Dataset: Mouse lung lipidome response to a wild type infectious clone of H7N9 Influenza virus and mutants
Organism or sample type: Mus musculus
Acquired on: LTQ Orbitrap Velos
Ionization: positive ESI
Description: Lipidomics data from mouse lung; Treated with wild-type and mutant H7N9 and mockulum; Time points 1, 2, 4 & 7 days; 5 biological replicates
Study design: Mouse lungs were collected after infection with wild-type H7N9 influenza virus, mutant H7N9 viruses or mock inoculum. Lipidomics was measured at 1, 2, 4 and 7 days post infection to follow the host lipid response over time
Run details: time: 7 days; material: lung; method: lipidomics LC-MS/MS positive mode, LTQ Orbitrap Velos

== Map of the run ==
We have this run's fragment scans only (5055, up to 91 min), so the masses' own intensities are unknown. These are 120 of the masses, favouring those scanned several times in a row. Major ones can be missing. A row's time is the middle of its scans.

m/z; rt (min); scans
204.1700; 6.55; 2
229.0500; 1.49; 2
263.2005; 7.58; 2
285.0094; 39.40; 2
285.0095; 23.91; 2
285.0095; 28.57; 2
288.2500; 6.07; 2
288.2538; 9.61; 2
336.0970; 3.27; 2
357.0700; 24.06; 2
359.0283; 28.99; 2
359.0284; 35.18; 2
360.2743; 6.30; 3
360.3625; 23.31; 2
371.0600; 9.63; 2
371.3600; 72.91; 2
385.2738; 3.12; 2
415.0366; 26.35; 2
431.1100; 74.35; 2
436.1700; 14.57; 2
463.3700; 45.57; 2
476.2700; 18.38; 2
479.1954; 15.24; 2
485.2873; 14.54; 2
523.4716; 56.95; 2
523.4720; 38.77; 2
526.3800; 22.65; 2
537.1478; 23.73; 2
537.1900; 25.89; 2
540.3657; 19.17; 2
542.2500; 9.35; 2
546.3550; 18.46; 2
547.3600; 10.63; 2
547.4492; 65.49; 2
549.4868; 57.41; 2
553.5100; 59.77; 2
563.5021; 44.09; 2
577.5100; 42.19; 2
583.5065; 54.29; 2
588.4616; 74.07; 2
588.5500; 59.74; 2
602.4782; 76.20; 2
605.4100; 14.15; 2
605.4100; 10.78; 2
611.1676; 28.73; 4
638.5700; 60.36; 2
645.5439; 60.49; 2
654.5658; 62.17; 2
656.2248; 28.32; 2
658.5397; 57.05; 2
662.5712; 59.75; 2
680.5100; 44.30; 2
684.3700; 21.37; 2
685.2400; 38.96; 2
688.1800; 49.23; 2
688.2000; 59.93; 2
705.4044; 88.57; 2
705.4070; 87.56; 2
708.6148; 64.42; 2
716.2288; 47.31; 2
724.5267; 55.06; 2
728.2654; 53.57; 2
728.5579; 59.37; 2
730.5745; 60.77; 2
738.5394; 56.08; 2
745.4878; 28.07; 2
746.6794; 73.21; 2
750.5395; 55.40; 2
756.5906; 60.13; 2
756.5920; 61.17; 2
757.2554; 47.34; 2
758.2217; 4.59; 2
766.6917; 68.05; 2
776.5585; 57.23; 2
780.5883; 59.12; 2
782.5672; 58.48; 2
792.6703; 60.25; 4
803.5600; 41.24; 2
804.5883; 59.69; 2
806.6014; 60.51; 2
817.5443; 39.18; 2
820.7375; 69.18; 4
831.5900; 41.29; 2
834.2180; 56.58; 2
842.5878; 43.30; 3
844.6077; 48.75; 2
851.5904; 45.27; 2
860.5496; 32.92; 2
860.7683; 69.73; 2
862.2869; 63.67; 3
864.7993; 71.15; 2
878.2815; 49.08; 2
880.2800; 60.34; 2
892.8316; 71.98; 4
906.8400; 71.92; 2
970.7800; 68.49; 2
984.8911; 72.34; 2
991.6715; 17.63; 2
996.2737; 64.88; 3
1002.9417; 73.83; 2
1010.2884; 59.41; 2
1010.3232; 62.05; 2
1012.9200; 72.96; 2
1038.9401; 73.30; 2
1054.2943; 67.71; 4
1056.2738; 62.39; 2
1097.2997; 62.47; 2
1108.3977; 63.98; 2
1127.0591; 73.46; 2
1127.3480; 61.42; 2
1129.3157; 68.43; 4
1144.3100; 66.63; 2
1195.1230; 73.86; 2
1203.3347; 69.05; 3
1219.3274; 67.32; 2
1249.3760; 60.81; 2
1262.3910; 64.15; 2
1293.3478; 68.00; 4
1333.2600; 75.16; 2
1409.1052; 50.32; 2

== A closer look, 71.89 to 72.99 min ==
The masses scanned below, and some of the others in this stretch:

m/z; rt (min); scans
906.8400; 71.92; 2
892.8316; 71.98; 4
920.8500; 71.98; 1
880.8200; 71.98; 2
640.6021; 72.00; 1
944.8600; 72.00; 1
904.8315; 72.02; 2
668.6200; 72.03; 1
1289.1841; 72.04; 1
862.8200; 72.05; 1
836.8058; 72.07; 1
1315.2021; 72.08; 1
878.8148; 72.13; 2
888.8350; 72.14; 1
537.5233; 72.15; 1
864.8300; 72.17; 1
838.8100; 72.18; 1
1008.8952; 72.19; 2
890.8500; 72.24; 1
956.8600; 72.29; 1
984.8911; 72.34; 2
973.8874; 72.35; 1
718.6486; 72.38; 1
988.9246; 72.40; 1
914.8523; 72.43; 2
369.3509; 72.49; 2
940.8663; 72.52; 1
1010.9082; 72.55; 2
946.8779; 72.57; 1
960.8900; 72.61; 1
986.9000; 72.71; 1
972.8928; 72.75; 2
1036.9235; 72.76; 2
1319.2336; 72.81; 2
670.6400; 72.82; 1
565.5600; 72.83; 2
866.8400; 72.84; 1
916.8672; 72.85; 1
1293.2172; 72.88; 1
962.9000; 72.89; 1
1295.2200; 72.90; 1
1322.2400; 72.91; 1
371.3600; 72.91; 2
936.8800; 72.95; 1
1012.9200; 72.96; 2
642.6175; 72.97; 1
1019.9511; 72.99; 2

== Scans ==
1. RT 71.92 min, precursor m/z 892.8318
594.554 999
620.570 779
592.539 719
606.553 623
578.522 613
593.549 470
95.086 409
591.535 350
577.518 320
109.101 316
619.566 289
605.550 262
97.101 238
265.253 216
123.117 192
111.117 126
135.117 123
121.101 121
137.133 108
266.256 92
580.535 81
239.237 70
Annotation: triacylglycerol; TG 53:1; C56H106O6; [M+NH4]+.
Peaks: m/z 95.086 C7H11+; m/z 97.101 C7H13+; m/z 109.101 C8H13+; m/z 111.117 C8H15+; m/z 121.101 C9H13+; m/z 123.117 C9H15+; m/z 135.117 C10H15+; m/z 137.133 C10H17+; m/z 239.237 C16H31O+; m/z 265.253 C18H33O+; m/z 577.518 C37H69O4+; m/z 591.535 C38H71O4+; m/z 593.549 C38H73O4+; m/z 605.550 C39H73O4+; m/z 619.566 C40H75O4+

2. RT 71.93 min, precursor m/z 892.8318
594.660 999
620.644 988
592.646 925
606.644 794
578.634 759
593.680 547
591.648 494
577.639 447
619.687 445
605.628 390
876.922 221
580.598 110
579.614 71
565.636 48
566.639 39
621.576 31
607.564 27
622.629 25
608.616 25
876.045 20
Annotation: Tentative composition C56H110NO6+.

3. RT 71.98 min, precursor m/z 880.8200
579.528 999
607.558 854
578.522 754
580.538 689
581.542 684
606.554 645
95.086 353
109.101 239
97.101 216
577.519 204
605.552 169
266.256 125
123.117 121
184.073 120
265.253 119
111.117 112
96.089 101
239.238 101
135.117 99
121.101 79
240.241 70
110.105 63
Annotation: Tentative composition C55H108NO6+. What was isolated is the M+2 isotope of that ion.

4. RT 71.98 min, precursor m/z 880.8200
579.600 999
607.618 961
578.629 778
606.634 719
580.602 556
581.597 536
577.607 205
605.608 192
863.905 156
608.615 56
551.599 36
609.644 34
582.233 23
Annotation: Tentative composition C55H108NO6+. What was isolated is the M+2 isotope of that ion.

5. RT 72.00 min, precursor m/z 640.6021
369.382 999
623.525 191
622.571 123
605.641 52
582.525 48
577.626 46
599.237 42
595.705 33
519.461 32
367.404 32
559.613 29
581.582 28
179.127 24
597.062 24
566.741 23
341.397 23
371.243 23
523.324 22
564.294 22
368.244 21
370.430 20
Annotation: Tentative composition C43H78NO2+. This scan alone may not settle the call. Some main peaks are unassigned, so the spectrum may be mixed.

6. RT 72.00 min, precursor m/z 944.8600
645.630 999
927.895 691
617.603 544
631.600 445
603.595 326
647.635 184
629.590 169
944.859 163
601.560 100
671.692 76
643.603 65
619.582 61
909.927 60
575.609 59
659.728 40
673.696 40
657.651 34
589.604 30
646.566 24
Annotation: The ion is C60H114NO6+. This scan alone may not settle the call.

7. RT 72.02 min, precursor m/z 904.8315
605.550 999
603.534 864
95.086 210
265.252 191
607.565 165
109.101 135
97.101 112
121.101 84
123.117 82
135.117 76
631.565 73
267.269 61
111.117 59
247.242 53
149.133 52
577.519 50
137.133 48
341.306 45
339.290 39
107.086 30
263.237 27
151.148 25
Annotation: Lipid: TG 54:2 (C57H106O6, [M+NH4]+). Sum composition; the individual chains are not resolved.
Peaks: m/z 95.086 C7H11+; m/z 97.101 C7H13+; m/z 109.101 C8H13+; m/z 111.117 C8H15+; m/z 121.101 C9H13+; m/z 123.117 C9H15+; m/z 135.117 C10H15+; m/z 137.133 C10H17+; m/z 149.133 C11H17+; m/z 247.242 C18H31+; m/z 265.252 C18H33O+; m/z 267.269 C18H35O+; m/z 341.306 C21H41O3+; m/z 577.519 C37H69O4+; m/z 603.534 C39H71O4+; m/z 605.550 C39H73O4+; m/z 607.565 C39H75O4+; m/z 631.565 C41H75O4+

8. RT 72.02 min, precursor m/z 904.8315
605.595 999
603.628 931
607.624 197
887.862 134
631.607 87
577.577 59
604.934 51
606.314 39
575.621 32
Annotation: Tentative composition C57H110NO6+.

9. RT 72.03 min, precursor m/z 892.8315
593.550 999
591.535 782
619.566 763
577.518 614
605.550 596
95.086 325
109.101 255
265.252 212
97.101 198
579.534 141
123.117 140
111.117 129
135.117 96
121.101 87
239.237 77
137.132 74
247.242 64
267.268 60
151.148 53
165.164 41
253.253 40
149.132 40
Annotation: [M+NH4]+ of TG 53:1, C56H106O6 (rule-based lipid annotation).
Peaks: m/z 95.086 C7H11+; m/z 97.101 C7H13+; m/z 109.101 C8H13+; m/z 111.117 C8H15+; m/z 121.101 C9H13+; m/z 123.117 C9H15+; m/z 135.117 C10H15+; m/z 137.132 C10H17+; m/z 151.148 C11H19+; m/z 165.164 C12H21+; m/z 239.237 C16H31O+; m/z 247.242 C18H31+; m/z 253.253 C17H33O+; m/z 265.252 C18H33O+; m/z 267.268 C18H35O+; m/z 577.518 C37H69O4+; m/z 579.534 C37H71O4+; m/z 591.535 C38H71O4+; m/z 593.550 C38H73O4+; m/z 605.550 C39H73O4+; m/z 619.566 C40H75O4+

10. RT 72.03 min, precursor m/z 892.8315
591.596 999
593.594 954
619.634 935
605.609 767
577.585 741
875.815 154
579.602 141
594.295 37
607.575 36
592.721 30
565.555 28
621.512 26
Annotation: Tentative composition C56H110NO6+.

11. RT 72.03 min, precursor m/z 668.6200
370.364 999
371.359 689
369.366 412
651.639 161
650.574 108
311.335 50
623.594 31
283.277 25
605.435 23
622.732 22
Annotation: Tentative composition C41H82NO5+. This scan alone may not settle the call.

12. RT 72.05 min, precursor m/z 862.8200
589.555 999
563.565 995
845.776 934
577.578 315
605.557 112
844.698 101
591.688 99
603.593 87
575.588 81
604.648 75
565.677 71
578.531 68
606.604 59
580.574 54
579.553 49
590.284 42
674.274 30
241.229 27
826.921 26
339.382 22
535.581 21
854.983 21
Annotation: Tentative composition C55H108NO5+. Estimated probability 0.71. Class: Glycerolipids.
Peaks: m/z 589.555 C39H73O3+

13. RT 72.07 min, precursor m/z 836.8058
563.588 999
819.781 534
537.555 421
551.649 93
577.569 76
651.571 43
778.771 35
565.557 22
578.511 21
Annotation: Tentative composition C53H106NO5+. This scan alone may not settle the call.

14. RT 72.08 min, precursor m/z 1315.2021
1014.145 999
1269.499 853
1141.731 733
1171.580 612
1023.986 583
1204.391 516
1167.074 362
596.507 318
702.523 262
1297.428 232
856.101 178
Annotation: Tentative composition C90H156NO4+. This ion alone may not settle the call.

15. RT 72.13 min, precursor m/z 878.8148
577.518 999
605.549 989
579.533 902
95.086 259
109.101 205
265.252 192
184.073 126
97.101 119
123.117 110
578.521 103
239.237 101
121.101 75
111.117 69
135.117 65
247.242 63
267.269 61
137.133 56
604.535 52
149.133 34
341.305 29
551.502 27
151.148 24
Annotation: [M+NH4]+ of TG 52:1, C55H104O6 (rule-based lipid annotation).
Peaks: m/z 95.086 C7H11+; m/z 97.101 C7H13+; m/z 109.101 C8H13+; m/z 111.117 C8H15+; m/z 121.101 C9H13+; m/z 123.117 C9H15+; m/z 135.117 C10H15+; m/z 137.133 C10H17+; m/z 239.237 C16H31O+; m/z 247.242 C18H31+; m/z 265.252 C18H33O+; m/z 267.269 C18H35O+; m/z 577.518 C37H69O4+; m/z 579.533 C37H71O4+; m/z 605.549 C39H73O4+

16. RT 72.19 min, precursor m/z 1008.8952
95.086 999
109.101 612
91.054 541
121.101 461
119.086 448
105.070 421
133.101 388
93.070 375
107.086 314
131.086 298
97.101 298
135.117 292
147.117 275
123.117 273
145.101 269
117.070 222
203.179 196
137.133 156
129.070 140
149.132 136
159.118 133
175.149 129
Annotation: Likely formula C65H114O6 ([M+NH4]+, ion C65H118NO6+). Estimated probability 0.99. Class: Glycerolipids.
Peaks: m/z 91.054 C7H7+; m/z 93.070 C7H9+; m/z 95.086 C7H11+; m/z 97.101 C7H13+; m/z 105.070 C8H9+; m/z 107.086 C8H11+; m/z 109.101 C8H13+; m/z 117.070 C9H9+; m/z 119.086 C9H11+; m/z 121.101 C9H13+; m/z 123.117 C9H15+; m/z 129.070 C10H9+; m/z 131.086 C10H11+; m/z 133.101 C10H13+; m/z 135.117 C10H15+; m/z 137.133 C10H17+; m/z 145.101 C11H13+; m/z 147.117 C11H15+; m/z 149.132 C11H17+; m/z 159.118 C12H15+; m/z 175.149 C13H19+; m/z 203.179 C15H23+

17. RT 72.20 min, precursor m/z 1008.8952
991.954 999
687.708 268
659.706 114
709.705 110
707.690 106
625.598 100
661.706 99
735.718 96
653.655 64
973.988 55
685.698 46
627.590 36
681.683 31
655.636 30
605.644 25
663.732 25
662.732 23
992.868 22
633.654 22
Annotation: Tentative composition C65H118NO6+. Some main peaks are unassigned, so the spectrum may be mixed.

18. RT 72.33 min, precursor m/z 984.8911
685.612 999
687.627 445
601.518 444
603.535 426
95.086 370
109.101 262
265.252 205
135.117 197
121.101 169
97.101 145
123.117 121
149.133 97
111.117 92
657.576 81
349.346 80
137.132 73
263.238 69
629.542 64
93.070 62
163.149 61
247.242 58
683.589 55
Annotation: Lipid: TG 60:4 (C63H114O6, [M+NH4]+).
Peaks: m/z 93.070 C7H9+; m/z 95.086 C7H11+; m/z 97.101 C7H13+; m/z 109.101 C8H13+; m/z 111.117 C8H15+; m/z 121.101 C9H13+; m/z 123.117 C9H15+; m/z 135.117 C10H15+; m/z 137.132 C10H17+; m/z 149.133 C11H17+; m/z 163.149 C12H19+; m/z 247.242 C18H31+; m/z 263.238 C18H31O+; m/z 265.252 C18H33O+; m/z 349.346 C24H45O+; m/z 601.518 C39H69O4+; m/z 603.535 C39H71O4+; m/z 685.612 C45H81O4+; m/z 687.627 C45H83O4+

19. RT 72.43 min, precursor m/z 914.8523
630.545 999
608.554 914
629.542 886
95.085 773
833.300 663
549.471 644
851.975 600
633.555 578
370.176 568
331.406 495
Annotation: Tentative composition C59H112NO5+.

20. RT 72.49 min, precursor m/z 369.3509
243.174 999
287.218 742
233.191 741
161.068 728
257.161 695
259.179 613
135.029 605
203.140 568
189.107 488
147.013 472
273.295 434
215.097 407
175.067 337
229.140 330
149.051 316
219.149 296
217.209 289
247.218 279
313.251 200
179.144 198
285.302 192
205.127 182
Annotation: The ion is C27H45+. This scan alone may not settle the call. Some main peaks are unassigned, so the spectrum may be mixed.

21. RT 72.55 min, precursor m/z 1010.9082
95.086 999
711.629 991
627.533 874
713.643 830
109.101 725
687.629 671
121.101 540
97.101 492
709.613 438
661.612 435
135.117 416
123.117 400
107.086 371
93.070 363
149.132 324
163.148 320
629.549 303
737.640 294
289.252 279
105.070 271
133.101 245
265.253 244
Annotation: triacylglycerol; TG 62:5; C65H116O6; [M+NH4]+.
Peaks: m/z 93.070 C7H9+; m/z 95.086 C7H11+; m/z 97.101 C7H13+; m/z 105.070 C8H9+; m/z 107.086 C8H11+; m/z 109.101 C8H13+; m/z 121.101 C9H13+; m/z 123.117 C9H15+; m/z 133.101 C10H13+; m/z 135.117 C10H15+; m/z 149.132 C11H17+; m/z 163.148 C12H19+; m/z 265.253 C18H33O+; m/z 289.252 C20H33O+; m/z 627.533 C41H71O4+; m/z 629.549 C41H73O4+; m/z 661.612 C43H81O4+; m/z 687.629 C45H83O4+; m/z 709.613 C47H81O4+; m/z 711.629 C47H83O4+; m/z 713.643 C47H85O4+

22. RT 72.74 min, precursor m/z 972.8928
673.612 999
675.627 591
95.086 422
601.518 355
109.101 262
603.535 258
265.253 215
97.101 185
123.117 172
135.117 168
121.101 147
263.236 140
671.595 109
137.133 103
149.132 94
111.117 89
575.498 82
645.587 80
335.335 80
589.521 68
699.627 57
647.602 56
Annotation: triacylglycerol; TG 59:3; C62H114O6; [M+NH4]+.
Peaks: m/z 95.086 C7H11+; m/z 97.101 C7H13+; m/z 109.101 C8H13+; m/z 111.117 C8H15+; m/z 121.101 C9H13+; m/z 123.117 C9H15+; m/z 135.117 C10H15+; m/z 137.133 C10H17+; m/z 149.132 C11H17+; m/z 265.253 C18H33O+; m/z 589.521 C38H69O4+; m/z 601.518 C39H69O4+; m/z 603.535 C39H71O4+; m/z 671.595 C44H79O4+; m/z 673.612 C44H81O4+; m/z 675.627 C44H83O4+; m/z 699.627 C46H83O4+

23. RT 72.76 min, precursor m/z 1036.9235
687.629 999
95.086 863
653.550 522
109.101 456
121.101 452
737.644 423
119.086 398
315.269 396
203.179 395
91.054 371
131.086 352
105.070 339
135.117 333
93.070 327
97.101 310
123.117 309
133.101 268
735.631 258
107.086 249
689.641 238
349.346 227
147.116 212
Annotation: Likely formula C67H118O6 ([M+NH4]+, ion C67H122NO6+). Estimated probability 0.96. Class: Glycerolipids.
Peaks: m/z 91.054 C7H7+; m/z 93.070 C7H9+; m/z 95.086 C7H11+; m/z 97.101 C7H13+; m/z 105.070 C8H9+; m/z 107.086 C8H11+; m/z 109.101 C8H13+; m/z 119.086 C9H11+; m/z 121.101 C9H13+; m/z 123.117 C9H15+; m/z 131.086 C10H11+; m/z 133.101 C10H13+; m/z 135.117 C10H15+; m/z 147.116 C11H15+; m/z 203.179 C15H23+; m/z 315.269 C22H35O+; m/z 349.346 C24H45O+; m/z 653.550 C43H73O4+; m/z 687.629 C45H83O4+; m/z 735.631 C49H83O4+; m/z 737.644 C49H85O4+

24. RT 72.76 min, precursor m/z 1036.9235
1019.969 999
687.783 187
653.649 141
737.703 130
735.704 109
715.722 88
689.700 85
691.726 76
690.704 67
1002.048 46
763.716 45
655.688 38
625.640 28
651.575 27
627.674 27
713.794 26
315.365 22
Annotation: Tentative composition C67H122NO6+. Some main peaks are unassigned, so the spectrum may be mixed.

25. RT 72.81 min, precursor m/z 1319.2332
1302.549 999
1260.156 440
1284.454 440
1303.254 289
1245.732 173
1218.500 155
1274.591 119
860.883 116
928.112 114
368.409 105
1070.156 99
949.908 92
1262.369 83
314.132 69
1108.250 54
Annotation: Tentative composition C90H160NO4+. This ion alone may not settle the call. Some main peaks are unassigned, so the spectrum may be mixed.

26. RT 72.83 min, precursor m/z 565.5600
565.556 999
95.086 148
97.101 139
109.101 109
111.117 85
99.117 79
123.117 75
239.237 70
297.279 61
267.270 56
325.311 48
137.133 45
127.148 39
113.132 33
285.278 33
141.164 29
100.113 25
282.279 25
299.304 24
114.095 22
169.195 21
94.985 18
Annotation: Small ions: 169.195 C12H25+, 141.164 C10H21+, 137.133 C10H17+, 127.148 C9H19+, 123.117 C9H15+, 113.132 C8H17+, 111.117 C8H15+, 109.101 C8H13+, 100.113 C6H14N+, 99.117 C7H15+, 97.101 C7H13+, 95.086 C7H11+.

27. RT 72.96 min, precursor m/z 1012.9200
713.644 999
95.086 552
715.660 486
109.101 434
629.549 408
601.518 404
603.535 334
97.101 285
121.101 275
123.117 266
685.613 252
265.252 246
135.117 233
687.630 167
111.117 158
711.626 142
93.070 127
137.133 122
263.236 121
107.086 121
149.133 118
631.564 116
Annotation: Lipid: TG 62:4 (C65H118O6, [M+NH4]+). Sum composition; the individual chains are not resolved.
Peaks: m/z 93.070 C7H9+; m/z 95.086 C7H11+; m/z 97.101 C7H13+; m/z 107.086 C8H11+; m/z 109.101 C8H13+; m/z 111.117 C8H15+; m/z 121.101 C9H13+; m/z 123.117 C9H15+; m/z 135.117 C10H15+; m/z 137.133 C10H17+; m/z 149.133 C11H17+; m/z 263.236 C18H31O+; m/z 265.252 C18H33O+; m/z 601.518 C39H69O4+; m/z 603.535 C39H71O4+; m/z 629.549 C41H73O4+; m/z 631.564 C41H75O4+; m/z 685.613 C45H81O4+; m/z 687.630 C45H83O4+; m/z 711.626 C47H83O4+; m/z 713.644 C47H85O4+; m/z 715.660 C47H87O4+

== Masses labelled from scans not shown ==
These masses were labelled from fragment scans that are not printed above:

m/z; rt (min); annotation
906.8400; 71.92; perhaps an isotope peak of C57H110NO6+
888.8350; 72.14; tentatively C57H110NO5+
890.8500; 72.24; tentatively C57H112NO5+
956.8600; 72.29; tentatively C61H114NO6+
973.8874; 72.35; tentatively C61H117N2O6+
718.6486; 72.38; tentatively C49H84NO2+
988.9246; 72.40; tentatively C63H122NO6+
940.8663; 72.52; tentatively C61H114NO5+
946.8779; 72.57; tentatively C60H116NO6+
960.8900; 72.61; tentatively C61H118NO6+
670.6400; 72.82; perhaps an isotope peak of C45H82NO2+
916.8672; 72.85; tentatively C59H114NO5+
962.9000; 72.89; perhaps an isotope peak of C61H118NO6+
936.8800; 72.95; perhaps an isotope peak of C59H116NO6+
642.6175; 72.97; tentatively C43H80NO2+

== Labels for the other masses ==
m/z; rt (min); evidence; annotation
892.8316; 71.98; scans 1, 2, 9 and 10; TG 53:1, C56H106O6 [M+NH4]+
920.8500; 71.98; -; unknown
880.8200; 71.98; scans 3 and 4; perhaps an isotope peak of C55H108NO6+
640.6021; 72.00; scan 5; tentatively C43H78NO2+ (the spectrum may be mixed)
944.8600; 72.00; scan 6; probably C60H114NO6+
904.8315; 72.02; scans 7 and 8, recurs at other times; TG 54:2, C57H106O6 [M+NH4]+ (perhaps background, or a peak's tail)
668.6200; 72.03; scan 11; tentatively C41H82NO5+
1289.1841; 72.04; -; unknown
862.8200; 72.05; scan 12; tentatively C55H108NO5+
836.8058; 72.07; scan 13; tentatively C53H106NO5+
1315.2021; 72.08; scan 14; tentatively C90H156NO4+
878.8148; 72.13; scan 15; TG 52:1, C55H104O6 [M+NH4]+
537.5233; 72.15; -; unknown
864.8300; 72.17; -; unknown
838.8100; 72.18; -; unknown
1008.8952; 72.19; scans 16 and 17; probably C65H114O6 [M+NH4]+
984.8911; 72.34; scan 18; TG 60:4, C63H114O6 [M+NH4]+
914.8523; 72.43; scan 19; tentatively C59H112NO5+
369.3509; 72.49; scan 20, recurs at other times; probably C27H45+ (the spectrum may be mixed) (perhaps background, or a peak's tail)
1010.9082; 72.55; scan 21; TG 62:5, C65H116O6 [M+NH4]+
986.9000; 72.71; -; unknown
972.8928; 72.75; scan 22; TG 59:3, C62H114O6 [M+NH4]+
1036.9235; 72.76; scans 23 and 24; probably C67H118O6 [M+NH4]+
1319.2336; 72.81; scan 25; tentatively C90H160NO4+ (the spectrum may be mixed)
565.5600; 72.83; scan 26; unknown
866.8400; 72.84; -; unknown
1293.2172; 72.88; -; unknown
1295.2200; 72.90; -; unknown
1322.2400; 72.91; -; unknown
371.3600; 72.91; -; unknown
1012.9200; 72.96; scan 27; TG 62:4, C65H118O6 [M+NH4]+
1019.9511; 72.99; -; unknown